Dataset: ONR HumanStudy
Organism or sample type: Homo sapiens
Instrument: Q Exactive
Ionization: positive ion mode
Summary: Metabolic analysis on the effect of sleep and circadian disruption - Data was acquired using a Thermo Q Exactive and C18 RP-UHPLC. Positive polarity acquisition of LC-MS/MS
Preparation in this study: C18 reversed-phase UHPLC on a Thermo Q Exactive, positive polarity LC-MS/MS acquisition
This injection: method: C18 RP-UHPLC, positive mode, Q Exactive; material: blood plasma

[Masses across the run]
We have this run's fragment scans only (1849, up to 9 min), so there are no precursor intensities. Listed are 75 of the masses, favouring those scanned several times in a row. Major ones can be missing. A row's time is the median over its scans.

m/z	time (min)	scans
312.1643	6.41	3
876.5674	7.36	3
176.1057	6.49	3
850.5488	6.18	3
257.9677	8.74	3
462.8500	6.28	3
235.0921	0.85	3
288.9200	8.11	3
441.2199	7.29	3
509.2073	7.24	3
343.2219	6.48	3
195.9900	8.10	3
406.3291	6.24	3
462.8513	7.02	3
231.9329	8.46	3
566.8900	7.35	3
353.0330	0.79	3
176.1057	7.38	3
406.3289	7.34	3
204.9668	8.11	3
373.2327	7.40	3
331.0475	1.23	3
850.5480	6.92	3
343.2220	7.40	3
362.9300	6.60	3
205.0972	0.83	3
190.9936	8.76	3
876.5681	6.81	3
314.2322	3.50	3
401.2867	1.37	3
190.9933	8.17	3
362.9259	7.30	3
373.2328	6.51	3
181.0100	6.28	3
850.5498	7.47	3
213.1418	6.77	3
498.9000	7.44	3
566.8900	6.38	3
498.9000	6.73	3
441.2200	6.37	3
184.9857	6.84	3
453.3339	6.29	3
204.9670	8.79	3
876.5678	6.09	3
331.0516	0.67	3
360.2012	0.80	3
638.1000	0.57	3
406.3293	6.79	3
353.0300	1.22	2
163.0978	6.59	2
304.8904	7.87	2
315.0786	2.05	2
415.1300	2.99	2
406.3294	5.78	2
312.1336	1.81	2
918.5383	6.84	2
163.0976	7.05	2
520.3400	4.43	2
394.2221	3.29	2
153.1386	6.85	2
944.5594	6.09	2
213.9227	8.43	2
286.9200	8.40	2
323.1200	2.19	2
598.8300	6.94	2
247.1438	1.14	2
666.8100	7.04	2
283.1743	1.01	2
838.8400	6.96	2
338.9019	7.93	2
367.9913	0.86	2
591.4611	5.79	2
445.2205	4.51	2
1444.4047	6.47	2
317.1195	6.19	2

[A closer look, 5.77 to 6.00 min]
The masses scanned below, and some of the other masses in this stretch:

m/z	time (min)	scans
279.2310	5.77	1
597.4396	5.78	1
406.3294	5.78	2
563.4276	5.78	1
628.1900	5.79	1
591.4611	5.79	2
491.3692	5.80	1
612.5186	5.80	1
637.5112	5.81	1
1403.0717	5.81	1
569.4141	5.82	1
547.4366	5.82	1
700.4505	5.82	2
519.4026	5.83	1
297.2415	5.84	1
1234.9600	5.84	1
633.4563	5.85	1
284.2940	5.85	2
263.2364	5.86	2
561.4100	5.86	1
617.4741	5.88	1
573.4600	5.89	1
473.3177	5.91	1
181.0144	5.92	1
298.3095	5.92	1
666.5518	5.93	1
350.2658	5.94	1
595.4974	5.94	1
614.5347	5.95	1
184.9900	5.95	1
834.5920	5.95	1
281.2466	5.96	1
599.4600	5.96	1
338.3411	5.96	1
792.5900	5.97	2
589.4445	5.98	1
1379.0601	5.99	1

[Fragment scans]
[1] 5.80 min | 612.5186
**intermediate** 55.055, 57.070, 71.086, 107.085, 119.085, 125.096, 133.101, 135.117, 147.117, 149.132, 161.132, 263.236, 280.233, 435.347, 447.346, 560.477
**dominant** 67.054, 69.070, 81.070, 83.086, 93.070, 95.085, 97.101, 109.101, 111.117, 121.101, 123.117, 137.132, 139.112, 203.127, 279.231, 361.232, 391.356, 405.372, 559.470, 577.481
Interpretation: Probably FA 36:3;O4, C36H66O6, as [M+NH4]+.
Fragment ions: 55.055 C4H7+ | 57.070 C4H9+ | 67.054 C5H7+ | 69.070 C5H9+ | 71.086 C5H11+ | 81.070 C6H9+ | 83.086 C6H11+ | 93.070 C7H9+ | 95.085 C7H11+ | 97.101 C7H13+ | 107.085 C8H11+ | 109.101 C8H13+ | 111.117 C8H15+ | 119.085 C9H11+ | 121.101 C9H13+ | 123.117 C9H15+ | 125.096 C8H13O+ | 133.101 C10H13+ | 135.117 C10H15+ | 137.132 C10H17+ | 139.112 C9H15O+ | 147.117 C11H15+ | 149.132 C11H17+ | 161.132 C12H17+ | 203.127 C10H19O4+ | 263.236 C18H31O+ | 279.231 C18H31O2+ | 391.356 C26H47O2+ | 405.372 C27H49O2+ | 559.470 C36H63O4+ | 577.481 C36H65O5+

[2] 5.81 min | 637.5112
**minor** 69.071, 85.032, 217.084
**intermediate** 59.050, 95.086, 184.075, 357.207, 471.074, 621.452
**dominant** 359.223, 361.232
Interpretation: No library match. Formula: undetermined. Small ions: 95.086 C7H11+, 59.050 C3H7O+.

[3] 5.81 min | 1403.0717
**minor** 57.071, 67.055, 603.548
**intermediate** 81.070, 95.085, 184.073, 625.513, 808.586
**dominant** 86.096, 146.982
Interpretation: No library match. Formula: undetermined. Small ions: 95.085 C7H11+, 86.096 C5H12N+, 81.070 C6H9+.

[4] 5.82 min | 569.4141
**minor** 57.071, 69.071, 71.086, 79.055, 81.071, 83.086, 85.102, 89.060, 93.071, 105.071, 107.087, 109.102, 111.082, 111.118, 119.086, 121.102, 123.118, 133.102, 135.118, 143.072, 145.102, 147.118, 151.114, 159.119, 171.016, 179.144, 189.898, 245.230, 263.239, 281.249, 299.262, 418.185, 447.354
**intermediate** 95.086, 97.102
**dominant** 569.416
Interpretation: Tentative composition C34H58NaO5+. Another ion of the same compound would help confirm this.
Fragment ions: 57.071 C4H9+ | 69.071 C5H9+ | 71.086 C5H11+ | 79.055 C6H7+ | 81.071 C6H9+ | 83.086 C6H11+ | 85.102 C6H13+ | 93.071 C7H9+ | 95.086 C7H11+ | 97.102 C7H13+ | 105.071 C8H9+ | 107.087 C8H11+ | 109.102 C8H13+ | 111.118 C8H15+ | 119.086 C9H11+ | 121.102 C9H13+ | 123.118 C9H15+ | 133.102 C10H13+ | 145.102 C11H13+ | 179.144 C12H19O+ | 281.249 C18H33O2+ | 569.416 C34H58NaO5+ precursor

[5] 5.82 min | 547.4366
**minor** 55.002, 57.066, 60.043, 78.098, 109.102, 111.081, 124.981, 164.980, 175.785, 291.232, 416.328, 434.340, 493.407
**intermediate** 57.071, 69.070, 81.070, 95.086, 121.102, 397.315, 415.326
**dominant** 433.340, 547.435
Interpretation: Tentative composition C34H59O5+. A better scan would help confirm this.

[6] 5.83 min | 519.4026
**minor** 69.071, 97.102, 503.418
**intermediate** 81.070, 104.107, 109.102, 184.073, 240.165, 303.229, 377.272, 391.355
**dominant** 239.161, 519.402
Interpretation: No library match. Formula: undetermined. Small ions: 109.102 C8H13+, 104.107 C5H14NO+, 81.070 C6H9+.

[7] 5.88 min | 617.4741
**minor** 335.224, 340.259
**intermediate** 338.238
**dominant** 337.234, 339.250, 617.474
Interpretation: Elutes with scan 1, and the two masses fit one molecule, C36H66O6, as [M+NH4]+ there and [M+Na]+ here. So this ion is probably C36H66NaO6+.
Fragment ions: 335.224 C20H31O4+ | 337.234 C18H34NaO4+ | 339.250 C18H36NaO4+ | 617.474 C36H66NaO6+ precursor

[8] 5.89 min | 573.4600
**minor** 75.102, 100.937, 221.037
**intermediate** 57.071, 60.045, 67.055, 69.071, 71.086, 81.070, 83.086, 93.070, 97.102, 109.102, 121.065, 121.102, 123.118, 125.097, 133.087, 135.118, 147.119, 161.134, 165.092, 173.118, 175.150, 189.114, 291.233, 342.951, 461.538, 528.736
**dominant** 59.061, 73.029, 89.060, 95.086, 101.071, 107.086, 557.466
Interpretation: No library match. Tentative formulas, best first: C35H61N2O4+, score 0.14. Small ions: 161.134 C12H17+, 135.118 C10H15+, 125.097 C8H13O+, 121.102 C9H13+, 121.065 C8H9O+, 109.102 C8H13+, 107.086 C8H11+, 101.071 C4H9N2O+, 97.102 C7H13+, 95.086 C7H11+, 93.070 C7H9+, 89.060 C4H9O2+, 83.086 C6H11+, 81.070 C6H9+, 73.029 C3H5O2+, 71.086 C5H11+, 69.071 C5H9+, 67.055 C5H7+, 60.045 C2H6NO+, 59.061 C2H7N2+, 57.071 C4H9+.

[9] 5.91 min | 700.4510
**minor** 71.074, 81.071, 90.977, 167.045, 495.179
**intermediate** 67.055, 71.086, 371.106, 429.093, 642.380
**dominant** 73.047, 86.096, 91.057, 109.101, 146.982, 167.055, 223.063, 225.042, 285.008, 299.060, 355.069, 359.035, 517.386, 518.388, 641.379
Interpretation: Tentative composition C35H68NNaO9P+.
Fragment ions: 67.055 C5H7+ | 71.086 C5H11+ | 81.071 C6H9+ | 86.096 C5H12N+ | 109.101 C8H13+ | 146.982 C2H5NaO4P+ | 167.055 C5H11O6+ | 641.379 C32H59NaO9P+

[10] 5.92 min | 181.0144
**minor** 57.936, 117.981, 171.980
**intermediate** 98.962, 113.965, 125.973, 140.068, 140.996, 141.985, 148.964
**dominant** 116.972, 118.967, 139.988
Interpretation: Reads as inorganic or metal-containing ion.

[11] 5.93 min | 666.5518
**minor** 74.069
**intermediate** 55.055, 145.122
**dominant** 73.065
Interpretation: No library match. Tentative formulas, best first: C36H76NO9+, score 0.49. Small ions: 55.055 C4H7+.

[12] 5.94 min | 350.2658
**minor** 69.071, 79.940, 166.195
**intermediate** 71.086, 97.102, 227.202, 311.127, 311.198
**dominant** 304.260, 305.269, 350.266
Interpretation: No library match. Formula: undetermined. Precursor loses CH2O2 to 304.260. Small ions: 97.102 C7H13+, 71.086 C5H11+.

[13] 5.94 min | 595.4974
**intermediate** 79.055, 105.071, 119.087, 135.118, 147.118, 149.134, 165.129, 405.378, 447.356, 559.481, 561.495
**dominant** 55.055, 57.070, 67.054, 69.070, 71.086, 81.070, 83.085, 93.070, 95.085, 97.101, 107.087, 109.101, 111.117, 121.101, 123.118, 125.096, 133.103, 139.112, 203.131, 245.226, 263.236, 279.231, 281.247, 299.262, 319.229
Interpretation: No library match. Tentative formulas, best first: C36H67O6+, score 0.17. Small ions: 123.118 C9H15+, 121.101 C9H13+, 111.117 C8H15+, 109.101 C8H13+, 107.087 C8H11+, 105.071 C8H9+, 97.101 C7H13+, 95.085 C7H11+, 93.070 C7H9+, 83.085 C6H11+, 81.070 C6H9+, 79.055 C6H7+, 71.086 C5H11+, 69.070 C5H9+, 67.054 C5H7+, 57.070 C4H9+, 55.055 C4H7+.

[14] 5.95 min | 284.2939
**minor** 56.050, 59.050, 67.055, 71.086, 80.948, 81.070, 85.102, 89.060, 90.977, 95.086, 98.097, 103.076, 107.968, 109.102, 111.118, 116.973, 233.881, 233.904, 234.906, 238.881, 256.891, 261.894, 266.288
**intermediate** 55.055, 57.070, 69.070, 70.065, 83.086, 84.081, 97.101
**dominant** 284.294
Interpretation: Likely formula C18H37NO ([M+H]+, ion C18H38NO+).
Structure candidates for C18H37NO [M+H]+, most likely first: 0.18 N-octadecylidenehydroxylamine, CCCCCCCCCCCCCCCCCC=NO | 0.82 other
Fragment ions: 55.055 C4H7+ | 56.050 C3H6N+ | 57.070 C4H9+ | 59.050 C3H7O+ | 67.055 C5H7+ | 69.070 C5H9+ | 70.065 C4H8N+ | 71.086 C5H11+ | 81.070 C6H9+ | 83.086 C6H11+ | 84.081 C5H10N+ | 85.102 C6H13+ | 95.086 C7H11+ | 97.101 C7H13+ | 98.097 C6H12N+ | 109.102 C8H13+ | 111.118 C8H15+ | 284.294 C18H38NO+ precursor

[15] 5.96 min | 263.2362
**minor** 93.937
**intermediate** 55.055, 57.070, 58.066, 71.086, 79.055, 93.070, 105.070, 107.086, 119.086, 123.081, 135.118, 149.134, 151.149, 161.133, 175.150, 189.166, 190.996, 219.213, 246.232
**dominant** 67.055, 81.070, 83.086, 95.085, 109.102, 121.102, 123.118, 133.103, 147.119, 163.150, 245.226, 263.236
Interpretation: Ion formula C18H31O+; adduct and structure open. Class: Fatty Acyls.
Fragment ions: 55.055 C4H7+ | 57.070 C4H9+ | 67.055 C5H7+ | 71.086 C5H11+ | 79.055 C6H7+ | 81.070 C6H9+ | 83.086 C6H11+ | 93.070 C7H9+ | 95.085 C7H11+ | 105.070 C8H9+ | 107.086 C8H11+ | 109.102 C8H13+ | 119.086 C9H11+ | 121.102 C9H13+ | 123.081 C8H11O+ | 123.118 C9H15+ | 135.118 C10H15+ | 149.134 C11H17+ | 161.133 C12H17+ | 245.226 C18H29+ | 263.236 C18H31O+ precursor

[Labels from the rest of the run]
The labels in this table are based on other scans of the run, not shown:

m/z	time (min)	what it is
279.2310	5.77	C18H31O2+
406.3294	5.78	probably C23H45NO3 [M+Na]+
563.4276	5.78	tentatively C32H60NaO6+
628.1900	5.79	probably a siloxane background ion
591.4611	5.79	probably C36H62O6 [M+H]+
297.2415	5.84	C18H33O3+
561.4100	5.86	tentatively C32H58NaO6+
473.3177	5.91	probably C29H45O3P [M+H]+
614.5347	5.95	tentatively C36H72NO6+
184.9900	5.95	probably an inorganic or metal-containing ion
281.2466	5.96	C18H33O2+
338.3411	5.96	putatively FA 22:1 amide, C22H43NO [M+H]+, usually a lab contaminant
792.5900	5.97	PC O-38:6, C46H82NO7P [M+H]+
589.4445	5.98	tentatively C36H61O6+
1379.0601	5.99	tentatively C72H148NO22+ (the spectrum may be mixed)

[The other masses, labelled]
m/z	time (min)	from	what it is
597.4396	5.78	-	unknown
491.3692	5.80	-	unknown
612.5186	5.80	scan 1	likely FA 36:3;O4, C36H66O6 [M+NH4]+
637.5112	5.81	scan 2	unknown
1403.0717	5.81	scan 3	unknown
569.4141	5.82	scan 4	tentatively C34H58NaO5+
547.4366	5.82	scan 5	tentatively C34H59O5+
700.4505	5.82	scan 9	tentatively C35H68NNaO9P+
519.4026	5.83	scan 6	unknown
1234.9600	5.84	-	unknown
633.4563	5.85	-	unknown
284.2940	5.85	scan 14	probably C18H37NO [M+H]+
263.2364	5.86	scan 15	C18H31O+
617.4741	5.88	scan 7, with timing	probably [M+Na]+ of the molecule that gives 612.5186 (likely FA 36:3;O4)
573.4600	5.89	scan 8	unknown
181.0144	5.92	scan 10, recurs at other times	probably an inorganic or metal-containing ion (perhaps background, or a peak's tail)
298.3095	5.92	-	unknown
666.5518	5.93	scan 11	unknown
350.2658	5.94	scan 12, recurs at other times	unknown (perhaps background, or a peak's tail)
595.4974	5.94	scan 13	unknown
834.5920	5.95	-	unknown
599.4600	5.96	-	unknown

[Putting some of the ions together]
- At 5.80 min, 2 masses probably come from one molecule, likely FA 36:3;O4 (C36H66O6): 612.5186 [M+NH4]+ and 617.4741 [M+Na]+.